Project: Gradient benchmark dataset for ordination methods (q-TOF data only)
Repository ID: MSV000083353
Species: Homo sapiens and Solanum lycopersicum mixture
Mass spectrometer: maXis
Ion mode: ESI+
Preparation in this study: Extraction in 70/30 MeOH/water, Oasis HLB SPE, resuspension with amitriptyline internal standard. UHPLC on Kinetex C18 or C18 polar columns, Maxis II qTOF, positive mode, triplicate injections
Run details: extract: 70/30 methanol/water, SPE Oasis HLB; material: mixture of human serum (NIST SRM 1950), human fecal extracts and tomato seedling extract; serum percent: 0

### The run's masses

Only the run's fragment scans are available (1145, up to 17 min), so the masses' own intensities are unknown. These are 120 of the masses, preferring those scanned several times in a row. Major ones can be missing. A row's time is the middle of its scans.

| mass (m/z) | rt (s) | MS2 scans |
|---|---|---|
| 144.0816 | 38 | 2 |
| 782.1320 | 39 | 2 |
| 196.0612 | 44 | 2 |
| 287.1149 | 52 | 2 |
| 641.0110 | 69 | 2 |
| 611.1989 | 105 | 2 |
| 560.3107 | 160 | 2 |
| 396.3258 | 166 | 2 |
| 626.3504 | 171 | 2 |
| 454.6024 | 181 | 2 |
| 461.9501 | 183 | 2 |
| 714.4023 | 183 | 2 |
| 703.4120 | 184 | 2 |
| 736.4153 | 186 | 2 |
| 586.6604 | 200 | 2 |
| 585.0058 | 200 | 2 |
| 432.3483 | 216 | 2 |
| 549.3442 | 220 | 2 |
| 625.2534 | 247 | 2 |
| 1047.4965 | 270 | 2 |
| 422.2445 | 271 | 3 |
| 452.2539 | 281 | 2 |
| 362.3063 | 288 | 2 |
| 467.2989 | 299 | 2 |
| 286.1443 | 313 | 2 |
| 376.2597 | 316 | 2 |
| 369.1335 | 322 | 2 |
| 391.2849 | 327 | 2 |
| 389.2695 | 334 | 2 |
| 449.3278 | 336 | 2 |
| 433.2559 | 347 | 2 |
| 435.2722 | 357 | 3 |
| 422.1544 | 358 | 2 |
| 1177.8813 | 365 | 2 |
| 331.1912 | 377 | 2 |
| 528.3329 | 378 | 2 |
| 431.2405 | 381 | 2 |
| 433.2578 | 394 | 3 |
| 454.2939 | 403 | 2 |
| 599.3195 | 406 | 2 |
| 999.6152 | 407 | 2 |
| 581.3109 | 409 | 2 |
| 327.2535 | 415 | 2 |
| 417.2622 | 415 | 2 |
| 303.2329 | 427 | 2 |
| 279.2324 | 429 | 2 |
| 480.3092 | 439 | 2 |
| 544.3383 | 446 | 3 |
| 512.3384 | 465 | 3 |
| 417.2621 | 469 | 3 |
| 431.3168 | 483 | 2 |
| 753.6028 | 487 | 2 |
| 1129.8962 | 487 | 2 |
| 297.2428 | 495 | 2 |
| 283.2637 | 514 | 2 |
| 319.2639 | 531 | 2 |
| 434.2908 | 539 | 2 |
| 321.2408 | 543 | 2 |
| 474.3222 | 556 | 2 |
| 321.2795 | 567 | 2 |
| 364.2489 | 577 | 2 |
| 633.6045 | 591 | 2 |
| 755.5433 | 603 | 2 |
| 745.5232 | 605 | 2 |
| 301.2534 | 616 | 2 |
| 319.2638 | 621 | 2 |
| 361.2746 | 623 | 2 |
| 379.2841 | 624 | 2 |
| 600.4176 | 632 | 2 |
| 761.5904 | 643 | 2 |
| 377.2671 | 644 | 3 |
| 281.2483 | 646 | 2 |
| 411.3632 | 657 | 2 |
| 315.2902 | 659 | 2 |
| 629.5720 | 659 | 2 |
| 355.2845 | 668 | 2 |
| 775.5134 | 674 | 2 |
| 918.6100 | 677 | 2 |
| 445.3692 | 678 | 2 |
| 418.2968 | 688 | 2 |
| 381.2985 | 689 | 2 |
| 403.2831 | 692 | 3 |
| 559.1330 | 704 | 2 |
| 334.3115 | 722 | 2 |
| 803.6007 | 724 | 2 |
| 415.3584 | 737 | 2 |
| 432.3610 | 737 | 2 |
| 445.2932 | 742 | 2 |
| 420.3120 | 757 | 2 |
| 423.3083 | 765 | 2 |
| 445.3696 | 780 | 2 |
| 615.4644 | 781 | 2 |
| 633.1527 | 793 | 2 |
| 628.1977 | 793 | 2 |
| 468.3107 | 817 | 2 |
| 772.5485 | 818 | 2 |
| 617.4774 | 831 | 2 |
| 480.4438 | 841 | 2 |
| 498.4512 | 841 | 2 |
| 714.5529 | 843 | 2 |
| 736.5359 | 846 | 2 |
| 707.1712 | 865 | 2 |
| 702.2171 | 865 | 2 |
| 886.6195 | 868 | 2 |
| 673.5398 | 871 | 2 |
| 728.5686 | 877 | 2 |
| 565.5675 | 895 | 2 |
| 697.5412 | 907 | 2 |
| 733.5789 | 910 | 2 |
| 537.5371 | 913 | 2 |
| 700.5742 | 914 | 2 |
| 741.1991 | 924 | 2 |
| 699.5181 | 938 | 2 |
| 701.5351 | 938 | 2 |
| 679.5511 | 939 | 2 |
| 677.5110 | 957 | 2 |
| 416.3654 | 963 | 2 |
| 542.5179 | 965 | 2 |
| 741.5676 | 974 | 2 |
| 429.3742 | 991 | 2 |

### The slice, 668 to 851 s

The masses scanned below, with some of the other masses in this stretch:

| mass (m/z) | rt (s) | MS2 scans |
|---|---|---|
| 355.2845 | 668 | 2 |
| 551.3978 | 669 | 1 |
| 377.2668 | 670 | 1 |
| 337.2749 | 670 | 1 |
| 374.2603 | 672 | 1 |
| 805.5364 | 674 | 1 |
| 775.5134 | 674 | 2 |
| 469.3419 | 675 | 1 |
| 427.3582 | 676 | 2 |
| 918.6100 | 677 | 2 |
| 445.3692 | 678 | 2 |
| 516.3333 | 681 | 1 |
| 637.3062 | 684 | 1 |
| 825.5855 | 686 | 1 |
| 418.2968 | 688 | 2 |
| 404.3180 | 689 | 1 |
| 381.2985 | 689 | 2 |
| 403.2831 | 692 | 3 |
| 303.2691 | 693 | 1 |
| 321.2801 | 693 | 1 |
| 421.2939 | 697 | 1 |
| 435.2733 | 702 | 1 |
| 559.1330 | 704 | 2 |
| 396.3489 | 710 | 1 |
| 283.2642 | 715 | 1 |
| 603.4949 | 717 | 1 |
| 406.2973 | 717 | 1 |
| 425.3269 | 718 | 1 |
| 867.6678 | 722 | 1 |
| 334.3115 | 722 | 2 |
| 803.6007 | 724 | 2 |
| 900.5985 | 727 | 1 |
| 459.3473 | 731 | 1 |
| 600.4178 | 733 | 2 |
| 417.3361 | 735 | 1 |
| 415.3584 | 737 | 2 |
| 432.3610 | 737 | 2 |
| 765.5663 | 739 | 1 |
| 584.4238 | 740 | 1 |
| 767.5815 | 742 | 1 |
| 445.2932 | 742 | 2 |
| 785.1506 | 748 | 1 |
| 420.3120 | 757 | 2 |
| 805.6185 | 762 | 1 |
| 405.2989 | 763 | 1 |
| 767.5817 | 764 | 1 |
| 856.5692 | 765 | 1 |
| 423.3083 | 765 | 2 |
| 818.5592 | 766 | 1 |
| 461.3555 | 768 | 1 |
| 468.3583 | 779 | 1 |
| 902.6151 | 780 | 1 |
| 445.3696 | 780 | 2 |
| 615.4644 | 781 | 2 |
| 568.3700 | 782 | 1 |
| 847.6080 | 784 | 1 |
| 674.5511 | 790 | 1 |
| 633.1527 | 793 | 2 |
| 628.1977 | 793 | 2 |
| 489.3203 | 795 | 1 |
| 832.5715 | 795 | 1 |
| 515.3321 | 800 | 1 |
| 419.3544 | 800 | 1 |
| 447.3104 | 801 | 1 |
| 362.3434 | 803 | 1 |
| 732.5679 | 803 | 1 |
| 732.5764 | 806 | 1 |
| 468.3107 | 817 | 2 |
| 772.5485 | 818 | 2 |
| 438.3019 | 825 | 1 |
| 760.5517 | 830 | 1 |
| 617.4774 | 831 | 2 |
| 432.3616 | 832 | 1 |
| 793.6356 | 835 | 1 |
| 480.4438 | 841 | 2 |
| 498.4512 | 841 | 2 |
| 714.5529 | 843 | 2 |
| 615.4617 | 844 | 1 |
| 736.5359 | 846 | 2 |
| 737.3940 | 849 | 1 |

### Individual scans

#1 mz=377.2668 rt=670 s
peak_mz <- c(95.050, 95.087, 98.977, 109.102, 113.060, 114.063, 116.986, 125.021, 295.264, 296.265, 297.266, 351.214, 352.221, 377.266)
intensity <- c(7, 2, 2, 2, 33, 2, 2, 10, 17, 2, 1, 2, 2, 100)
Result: Best ion formula, uncertain: C21H38NaO4+. (p = 0.56).
Possible structures for C21H38O4 [M+Na]+ (probability):
CCCCCCC=CCCCCCCCC(=O)CC(O)COC(C)=O (in silico) 0.13
none of these 0.87
Assigned peaks:
95.050 C6H7O+
109.102 C8H13+
113.060 C6H9O2+
125.021 C4H6NaO3+
295.264 C19H35O2+ (loss of C2H3NaO2)
377.266 C21H38NaO4+ precursor

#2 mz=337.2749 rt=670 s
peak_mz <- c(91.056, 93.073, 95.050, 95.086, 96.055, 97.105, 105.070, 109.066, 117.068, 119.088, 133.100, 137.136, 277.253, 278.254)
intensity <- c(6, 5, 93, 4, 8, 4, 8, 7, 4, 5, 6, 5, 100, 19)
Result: Likely formula C21H36O3 ([M+H]+, ion C21H37O3+). (p = 0.73).
Possible structures for C21H36O3 [M+H]+ (probability):
CCCCCCCCCCCCCCc1ccc(CC(=O)OC)o1 (in silico) 0.20
[(16E)-4-oxononadeca-16,18-dienyl] acetate, C=CC=CCCCCCCCCCCCC(=O)CCCOC(C)=O 0.05
none of these 0.75
Assigned peaks:
95.050 C6H7O+
105.070 C8H9+
133.100 C10H13+
277.253 C19H33O+ (loss of C2H4O2)

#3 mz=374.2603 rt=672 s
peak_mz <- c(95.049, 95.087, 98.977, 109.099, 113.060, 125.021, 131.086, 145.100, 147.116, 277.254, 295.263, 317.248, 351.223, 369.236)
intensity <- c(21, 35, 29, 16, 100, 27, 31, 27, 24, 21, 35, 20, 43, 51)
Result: Small ions: 131.086 C10H11+, 95.049 C6H7O+.

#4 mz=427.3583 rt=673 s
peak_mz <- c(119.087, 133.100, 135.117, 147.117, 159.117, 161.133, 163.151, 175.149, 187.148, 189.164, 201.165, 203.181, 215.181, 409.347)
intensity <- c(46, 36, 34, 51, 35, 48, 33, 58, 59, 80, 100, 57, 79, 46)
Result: Ion formula C29H47O2+; adduct and structure open. (p = 1.00).
Assigned peaks:
135.117 C10H15+
147.117 C11H15+
159.117 C12H15+
161.133 C12H17+
175.149 C13H19+
187.148 C14H19+
189.164 C14H21+
409.347 C29H45O+ (loss of H2O)

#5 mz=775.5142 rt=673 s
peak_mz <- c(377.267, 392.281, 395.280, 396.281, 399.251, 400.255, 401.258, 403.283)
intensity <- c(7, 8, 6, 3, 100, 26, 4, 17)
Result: Best ion formula, uncertain: C46H72NaO8+. (p = 0.60).
Assigned peaks:
377.267 C21H38NaO4+
395.280 C23H39O5+
399.251 C23H36NaO4+

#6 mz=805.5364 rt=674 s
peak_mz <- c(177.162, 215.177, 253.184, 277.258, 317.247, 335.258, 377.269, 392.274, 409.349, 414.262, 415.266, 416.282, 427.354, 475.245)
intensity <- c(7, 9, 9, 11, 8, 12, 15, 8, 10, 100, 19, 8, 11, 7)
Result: [2M+Na]+ of C23H37NO4; a weak lead is 5-(hexadecanoylamino)-2-hydroxybenzoic acid, CCCCCCCCCCCCCCCC(=O)Nc1ccc(O)c(C(=O)O)c1 or something close to it. (p = 0.69). Class: Benzene and substituted derivatives. This ion alone may not settle the call.
Assigned peaks:
317.247 C21H33O2+
335.258 C21H35O3+
377.269 C23H37O4+

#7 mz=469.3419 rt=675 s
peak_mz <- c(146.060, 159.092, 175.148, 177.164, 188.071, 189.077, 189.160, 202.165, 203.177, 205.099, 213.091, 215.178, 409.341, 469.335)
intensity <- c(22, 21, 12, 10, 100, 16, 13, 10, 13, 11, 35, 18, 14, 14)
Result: Best ion formula, uncertain: C29H45N2O3+. (p = 0.59). Class: Carboxylic acids and derivatives.
Assigned peaks:
146.060 C9H8NO+
159.092 C10H11N2+
175.148 C13H19+
177.164 C13H21+
188.071 C11H10NO2+
189.160 C9H21N2O2+
213.091 C14H13O2+

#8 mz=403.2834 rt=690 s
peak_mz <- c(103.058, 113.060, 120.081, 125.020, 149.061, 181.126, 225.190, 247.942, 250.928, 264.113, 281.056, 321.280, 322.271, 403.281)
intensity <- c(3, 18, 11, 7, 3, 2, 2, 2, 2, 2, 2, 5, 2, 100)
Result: Small ions: 120.081 C8H10N+, 113.060 C6H9O2+. Possible markers: 120.081 (phenylalanine immonium).

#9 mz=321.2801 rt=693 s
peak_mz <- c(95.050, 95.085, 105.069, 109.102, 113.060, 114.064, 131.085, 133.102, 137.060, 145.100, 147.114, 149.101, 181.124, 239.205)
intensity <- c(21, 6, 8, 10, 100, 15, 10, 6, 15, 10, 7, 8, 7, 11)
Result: [M+H]+ of C21H36O2; a weak lead is pregnanediol, CC(O)C1CCC2C3CCC4CC(O)CCC4(C)C3CCC12C or something close to it. (p = 0.54). Class: Steroids and steroid derivatives. This scan alone may not settle the call.
Possible structures for C21H36O2 [M+H]+ (probability):
pregnanediol, CC(O)C1CCC2C3CCC4CC(O)CCC4(C)C3CCC12C 0.35
bolasterone m, CC1CC2CC(O)CCC2(C)C2CCC3(C)C(CCC3(C)O)C12 0.05
CC(O)C1CCC2C3CCC4CC(C)(O)CCC4C3CCC12C 0.03
none of these 0.57
Assigned peaks:
95.050 C6H7O+
95.085 C7H11+
113.060 C6H9O2+
131.085 C10H11+
133.102 C10H13+
137.060 C8H9O2+

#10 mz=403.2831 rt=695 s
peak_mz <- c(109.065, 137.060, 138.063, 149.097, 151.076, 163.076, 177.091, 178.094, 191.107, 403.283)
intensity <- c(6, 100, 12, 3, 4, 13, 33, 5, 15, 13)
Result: Small ions: 109.065 C7H9O+. Tentative formulas, best first: C23H40NaO4+, score 0.13.

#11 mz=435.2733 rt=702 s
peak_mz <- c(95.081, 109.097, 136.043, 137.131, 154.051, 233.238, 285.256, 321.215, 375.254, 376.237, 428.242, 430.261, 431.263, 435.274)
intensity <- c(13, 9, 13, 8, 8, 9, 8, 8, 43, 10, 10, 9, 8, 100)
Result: Small ions: 154.051 C7H8NO3+.

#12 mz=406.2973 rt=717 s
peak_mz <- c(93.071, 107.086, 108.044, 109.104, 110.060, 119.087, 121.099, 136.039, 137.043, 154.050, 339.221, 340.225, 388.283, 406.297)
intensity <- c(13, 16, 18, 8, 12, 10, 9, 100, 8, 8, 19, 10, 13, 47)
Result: Tentative formulas, best first: C24H40NO4+, score 0.62. If right, neutral C24H39NO4, [M+H]+. Assuming C24H40NO4+: assigned product ions: 154.050 C7H8NO3+, 136.039 C7H6NO2+, 110.060 C6H8NO+, 108.044 C6H6NO+, 107.086 C8H11+, 93.071 C7H9+.

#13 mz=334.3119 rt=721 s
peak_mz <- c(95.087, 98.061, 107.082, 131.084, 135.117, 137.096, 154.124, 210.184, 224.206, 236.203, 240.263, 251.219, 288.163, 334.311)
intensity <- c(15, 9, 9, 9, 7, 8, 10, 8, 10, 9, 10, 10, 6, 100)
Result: Ion formula C22H40NO+; adduct and structure open. This scan alone may not settle the call.

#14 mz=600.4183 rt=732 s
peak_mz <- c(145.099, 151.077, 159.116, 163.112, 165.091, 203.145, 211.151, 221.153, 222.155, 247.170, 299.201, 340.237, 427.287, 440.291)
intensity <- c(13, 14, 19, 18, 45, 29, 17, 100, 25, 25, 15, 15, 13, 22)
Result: Small ions: 163.112 C11H15O+, 159.116 C12H15+.

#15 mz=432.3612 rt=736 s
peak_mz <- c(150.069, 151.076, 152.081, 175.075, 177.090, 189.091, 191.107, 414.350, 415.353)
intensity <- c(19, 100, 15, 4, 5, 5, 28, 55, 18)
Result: Neutral losses: H2O to 414.350. Small ions: 151.076 C9H11O2+. Tentative formulas, best first: C24H51NO3P+, score 0.36.

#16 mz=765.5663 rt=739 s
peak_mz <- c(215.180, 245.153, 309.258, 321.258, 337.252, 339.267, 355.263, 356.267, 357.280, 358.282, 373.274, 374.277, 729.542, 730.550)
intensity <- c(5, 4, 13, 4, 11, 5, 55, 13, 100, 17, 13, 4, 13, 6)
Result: Best ion formula, uncertain: C48H77O7+. (p = 0.51).
Possible structures for C48H76O7 [M+H]+ (probability):
CC(CCC(=O)OC1CCC2(C)C(CCC3C2CC(O)C2(C)C(C(C)CCC(=O)O)CCC32)C1)C1CCC2C3CCC4CC(O)CCC4(C)C3CC(=O)C12C 0.15
none of these 0.85
Assigned peaks:
215.180 C16H23+
309.258 C23H33+
337.252 C24H33O+
355.263 C24H35O2+
357.280 C24H37O2+
373.274 C24H37O3+

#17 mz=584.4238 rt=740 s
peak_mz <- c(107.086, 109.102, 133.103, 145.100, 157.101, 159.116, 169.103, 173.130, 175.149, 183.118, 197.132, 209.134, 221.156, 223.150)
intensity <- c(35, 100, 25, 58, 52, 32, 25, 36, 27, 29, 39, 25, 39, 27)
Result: Small ions: 109.102 C8H13+, 107.086 C8H11+.

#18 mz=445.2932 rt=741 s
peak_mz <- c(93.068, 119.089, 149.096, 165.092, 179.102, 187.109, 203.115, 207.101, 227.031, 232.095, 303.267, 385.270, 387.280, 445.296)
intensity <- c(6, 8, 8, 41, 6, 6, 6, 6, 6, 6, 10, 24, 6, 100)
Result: Small ions: 165.092 C10H13O2+.

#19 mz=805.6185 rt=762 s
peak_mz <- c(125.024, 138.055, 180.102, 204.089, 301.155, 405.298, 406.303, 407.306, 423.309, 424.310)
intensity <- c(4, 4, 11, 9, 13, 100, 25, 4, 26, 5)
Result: Best ion formula, uncertain: C46H86NaO9+. This ion alone may not settle the call. (p = 0.68).
Assigned peaks:
405.298 C23H42NaO4+
423.309 C23H44NaO5+

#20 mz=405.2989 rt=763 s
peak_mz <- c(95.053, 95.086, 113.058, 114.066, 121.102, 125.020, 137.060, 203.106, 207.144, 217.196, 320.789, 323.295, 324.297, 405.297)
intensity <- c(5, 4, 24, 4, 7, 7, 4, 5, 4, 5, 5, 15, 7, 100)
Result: Ion formula C23H42NaO4+; adduct and structure open. This ion alone may not settle the call.

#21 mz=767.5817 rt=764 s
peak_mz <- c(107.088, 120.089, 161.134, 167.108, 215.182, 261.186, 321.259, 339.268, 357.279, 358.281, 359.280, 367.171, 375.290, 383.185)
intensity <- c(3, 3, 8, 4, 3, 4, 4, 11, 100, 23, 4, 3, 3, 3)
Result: Likely formula C48H78O7 ([M+H]+, ion C48H79O7+). This scan alone may not settle the call. (p = 0.71).
Assigned peaks:
161.134 C12H17+
261.186 C17H25O2+
339.268 C24H35O+
357.279 C24H37O2+

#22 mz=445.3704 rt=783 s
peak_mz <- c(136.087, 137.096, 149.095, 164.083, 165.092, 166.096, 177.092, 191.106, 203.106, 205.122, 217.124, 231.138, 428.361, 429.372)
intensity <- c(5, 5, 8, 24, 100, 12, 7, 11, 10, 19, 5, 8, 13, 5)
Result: Ion formula C29H49O3+; adduct and structure open. This scan alone may not settle the call.

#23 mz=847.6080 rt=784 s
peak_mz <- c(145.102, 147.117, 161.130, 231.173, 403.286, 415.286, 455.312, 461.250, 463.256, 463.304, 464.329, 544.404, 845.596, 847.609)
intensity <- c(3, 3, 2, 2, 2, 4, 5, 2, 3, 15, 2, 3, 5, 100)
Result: Small ions: 147.117 C11H15+.

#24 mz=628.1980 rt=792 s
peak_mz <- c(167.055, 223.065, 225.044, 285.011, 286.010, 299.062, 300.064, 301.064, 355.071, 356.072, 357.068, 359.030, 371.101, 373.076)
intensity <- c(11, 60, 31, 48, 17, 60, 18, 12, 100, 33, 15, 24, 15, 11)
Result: Reads as siloxane background ion. (p = 0.95)

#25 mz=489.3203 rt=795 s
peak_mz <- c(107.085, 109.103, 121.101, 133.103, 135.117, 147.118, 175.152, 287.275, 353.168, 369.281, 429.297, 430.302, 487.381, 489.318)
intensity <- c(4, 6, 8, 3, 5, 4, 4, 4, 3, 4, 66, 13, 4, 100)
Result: Likely formula C27H46O6 ([M+Na]+, ion C27H46NaO6+). (p = 0.93). Class: Prenol lipids.
Possible structures for C27H46O6 [M+Na]+ (probability):
CC(=O)OCCC(CCCC1(C)C(C)CCC2(C)C(COC(C)=O)CCCC12)COC(C)=O (in silico) 0.11
CC(=O)OCCC(C)CCC1(C)C(C)C(OC(C)=O)C(OC(C)=O)C2C(C)(C)CCCC21C (in silico) 0.05
none of these 0.84
Assigned peaks:
107.085 C8H11+
121.101 C9H13+
135.117 C10H15+
369.281 C25H37O2+
429.297 C25H42NaO4+ (loss of C2H4O2)
489.318 C27H46NaO6+ precursor

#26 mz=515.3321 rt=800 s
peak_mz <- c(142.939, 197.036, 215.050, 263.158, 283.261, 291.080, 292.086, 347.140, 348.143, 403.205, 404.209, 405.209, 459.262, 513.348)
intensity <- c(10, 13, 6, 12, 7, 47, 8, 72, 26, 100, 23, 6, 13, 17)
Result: Likely formula C31H47O4P ([M+H]+, ion C31H48O4P+). (p = 0.86).
Possible structures for C31H47O4P [M+H]+ (probability):
CC(=O)CP(=O)(Oc1ccc(C(C)(C)C)cc1C(C)(C)C)Oc1ccc(C(C)(C)C)cc1C(C)(C)C (in silico) 0.06
CC(C)(C)c1cc2c(c(C(C)(C)C)c1)OP(=O)(O)Oc1c(cc(C(C)(C)C)cc1C(C)(C)C)CCC2 0.06
none of these 0.88
Assigned peaks:
197.036 C9H10O3P+
347.140 C19H24O4P+
403.205 C23H32O4P+

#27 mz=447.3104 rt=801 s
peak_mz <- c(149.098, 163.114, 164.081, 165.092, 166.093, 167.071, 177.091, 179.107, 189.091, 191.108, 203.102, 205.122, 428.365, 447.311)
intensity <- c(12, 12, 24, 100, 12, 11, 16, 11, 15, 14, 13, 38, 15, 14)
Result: Best ion formula, uncertain: C27H43O5+. (p = 0.56).
Assigned peaks:
165.092 C10H13O2+
167.071 C9H11O3+
177.091 C11H13O2+
179.107 C11H15O2+
189.091 C12H13O2+
205.122 C13H17O2+
447.311 C27H43O5+ precursor

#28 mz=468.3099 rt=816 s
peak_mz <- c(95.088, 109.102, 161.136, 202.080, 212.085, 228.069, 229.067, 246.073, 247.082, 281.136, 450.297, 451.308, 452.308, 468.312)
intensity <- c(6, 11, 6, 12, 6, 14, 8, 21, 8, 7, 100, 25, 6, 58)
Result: Best ion formula, uncertain: C29H42NO4+. This scan alone may not settle the call.

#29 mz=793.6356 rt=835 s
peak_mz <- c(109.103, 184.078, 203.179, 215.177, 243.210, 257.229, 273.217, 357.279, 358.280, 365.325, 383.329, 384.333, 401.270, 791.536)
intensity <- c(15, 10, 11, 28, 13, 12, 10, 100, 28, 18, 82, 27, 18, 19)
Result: Unknown.

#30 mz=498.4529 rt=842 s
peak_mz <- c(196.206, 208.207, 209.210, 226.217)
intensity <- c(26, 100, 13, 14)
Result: Ion formula C30H60NO4+; adduct and structure open. (p = 0.99).
Assigned peaks:
196.206 C13H26N+
208.207 C14H26N+
226.217 C14H28NO+

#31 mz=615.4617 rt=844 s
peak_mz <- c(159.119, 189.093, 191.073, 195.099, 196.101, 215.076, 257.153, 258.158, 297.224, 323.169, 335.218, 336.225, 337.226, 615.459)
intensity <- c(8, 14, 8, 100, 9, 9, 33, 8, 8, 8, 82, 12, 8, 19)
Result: Best ion formula, uncertain: C36H64NaO6+. This spectrum alone may not be enough to confirm it. (p = 0.54).
Assigned peaks:
195.099 C9H16NaO3+
257.153 C17H21O2+
615.459 C36H64NaO6+ precursor

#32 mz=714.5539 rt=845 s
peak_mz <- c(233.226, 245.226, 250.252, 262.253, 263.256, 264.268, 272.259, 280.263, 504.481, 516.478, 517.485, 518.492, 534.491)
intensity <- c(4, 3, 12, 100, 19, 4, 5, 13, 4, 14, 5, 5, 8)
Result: Likely formula C40H75NO9 ([M+H]+, ion C40H76NO9+). (p = 0.99). Class: Sphingolipids.
Assigned peaks:
233.226 C17H29+
250.252 C17H32N+
262.253 C18H32N+
264.268 C18H34N+
272.259 C16H34NO2+
280.263 C18H34NO+
516.478 C34H62NO2+
517.485 C31H65O5+
518.492 C34H64NO2+

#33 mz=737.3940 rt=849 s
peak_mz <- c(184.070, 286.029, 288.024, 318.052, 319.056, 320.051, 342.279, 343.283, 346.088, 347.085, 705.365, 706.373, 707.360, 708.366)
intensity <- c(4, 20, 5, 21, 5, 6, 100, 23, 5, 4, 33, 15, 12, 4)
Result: Formula only (level 4): C41H49FN8O4, [M+H]+.
Assigned peaks:
346.088 C21H13FNO3+
705.365 C40H46FN8O3+ (loss of CH4O)
706.373 C40H47FN8O3+•
707.360 C40H46FN7O4+•

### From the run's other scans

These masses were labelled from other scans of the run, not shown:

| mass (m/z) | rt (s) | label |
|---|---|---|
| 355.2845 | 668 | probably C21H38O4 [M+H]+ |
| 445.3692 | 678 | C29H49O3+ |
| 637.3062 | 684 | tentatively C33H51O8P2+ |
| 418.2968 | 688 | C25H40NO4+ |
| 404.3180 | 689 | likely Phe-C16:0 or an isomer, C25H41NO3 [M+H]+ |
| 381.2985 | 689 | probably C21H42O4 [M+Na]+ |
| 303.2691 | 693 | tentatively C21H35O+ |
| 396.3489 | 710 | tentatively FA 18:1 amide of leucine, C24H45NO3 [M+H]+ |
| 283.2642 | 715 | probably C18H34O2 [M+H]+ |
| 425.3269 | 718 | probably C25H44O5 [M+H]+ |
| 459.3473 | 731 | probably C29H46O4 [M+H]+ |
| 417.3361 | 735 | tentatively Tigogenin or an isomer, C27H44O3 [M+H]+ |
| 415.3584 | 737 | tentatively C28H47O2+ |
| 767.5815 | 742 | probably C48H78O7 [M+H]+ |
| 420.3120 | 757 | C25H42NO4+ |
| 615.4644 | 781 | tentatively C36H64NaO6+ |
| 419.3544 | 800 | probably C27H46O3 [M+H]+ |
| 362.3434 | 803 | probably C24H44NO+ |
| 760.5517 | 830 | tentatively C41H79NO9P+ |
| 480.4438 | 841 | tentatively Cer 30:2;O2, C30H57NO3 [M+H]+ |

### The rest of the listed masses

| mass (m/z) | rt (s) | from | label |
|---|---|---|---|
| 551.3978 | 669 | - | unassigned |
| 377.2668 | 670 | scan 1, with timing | probably [M+Na]+ of the molecule that gives 355.2845 (C21H38O4) |
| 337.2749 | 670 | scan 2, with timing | probably [M+H-H2O]+ of the molecule that gives 355.2845 (C21H38O4) |
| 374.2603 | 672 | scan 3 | unassigned |
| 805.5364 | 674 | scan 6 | tentatively 5-(hexadecanoylamino)-2-hydroxybenzoic acid or an isomer, C23H37NO4 [2M+Na]+ |
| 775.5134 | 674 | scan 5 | tentatively C46H72NaO8+ |
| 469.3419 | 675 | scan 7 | tentatively C29H45N2O3+ |
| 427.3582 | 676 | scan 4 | C29H47O2+ |
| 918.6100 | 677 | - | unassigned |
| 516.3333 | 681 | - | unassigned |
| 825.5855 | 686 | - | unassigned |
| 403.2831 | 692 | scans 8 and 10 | unassigned |
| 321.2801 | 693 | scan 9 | tentatively pregnanediol or an isomer, C21H36O2 [M+H]+ |
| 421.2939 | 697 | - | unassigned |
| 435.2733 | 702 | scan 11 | unassigned |
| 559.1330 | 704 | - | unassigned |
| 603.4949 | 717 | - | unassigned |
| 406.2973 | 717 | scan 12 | unassigned |
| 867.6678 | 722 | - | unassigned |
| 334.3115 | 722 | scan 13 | probably C22H40NO+ |
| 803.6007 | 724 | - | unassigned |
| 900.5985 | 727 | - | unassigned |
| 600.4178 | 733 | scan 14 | unassigned |
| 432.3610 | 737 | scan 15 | unassigned |
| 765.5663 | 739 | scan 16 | tentatively C48H77O7+ |
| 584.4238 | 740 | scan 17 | unassigned |
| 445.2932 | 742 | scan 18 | unassigned |
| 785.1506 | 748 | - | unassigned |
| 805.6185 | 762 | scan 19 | tentatively C46H86NaO9+ |
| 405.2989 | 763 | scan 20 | probably C23H42NaO4+ |
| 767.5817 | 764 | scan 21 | probably C48H78O7 [M+H]+ |
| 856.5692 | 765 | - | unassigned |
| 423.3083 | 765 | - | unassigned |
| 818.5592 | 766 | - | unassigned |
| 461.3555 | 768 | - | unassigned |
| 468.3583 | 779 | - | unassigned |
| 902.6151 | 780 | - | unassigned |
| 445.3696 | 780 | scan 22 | probably C29H49O3+ |
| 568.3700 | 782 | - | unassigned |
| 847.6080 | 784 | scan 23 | unassigned |
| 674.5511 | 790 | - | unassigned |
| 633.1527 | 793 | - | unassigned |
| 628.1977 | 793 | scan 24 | probably a siloxane background ion |
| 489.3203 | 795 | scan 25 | probably C27H46O6 [M+Na]+ |
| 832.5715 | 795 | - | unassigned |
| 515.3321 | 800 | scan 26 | probably C31H47O4P [M+H]+ |
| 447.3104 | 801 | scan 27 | tentatively C27H43O5+ |
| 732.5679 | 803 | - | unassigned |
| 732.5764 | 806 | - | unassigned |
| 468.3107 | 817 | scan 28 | tentatively C29H42NO4+ |
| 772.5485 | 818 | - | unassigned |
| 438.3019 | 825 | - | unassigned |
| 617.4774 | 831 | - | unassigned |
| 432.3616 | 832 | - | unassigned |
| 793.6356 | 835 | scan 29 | unassigned |
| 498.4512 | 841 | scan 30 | C30H60NO4+ |
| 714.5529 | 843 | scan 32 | probably C40H75NO9 [M+H]+ |
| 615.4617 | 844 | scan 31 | tentatively C36H64NaO6+ |
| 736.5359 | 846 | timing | probably [M+Na]+ of the molecule that gives 714.5529 (C40H75NO9) |
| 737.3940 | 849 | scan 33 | probably C41H49FN8O4 [M+H]+ |

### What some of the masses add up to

- At 668 s, 3 masses probably come from one molecule, C21H38O4: 355.2845 [M+H]+, 377.2668 [M+Na]+ and 337.2749 [M+H-H2O]+.
- At 843 s, 2 masses probably come from one molecule, C40H75NO9: 714.5529 [M+H]+ and 736.5359 [M+Na]+.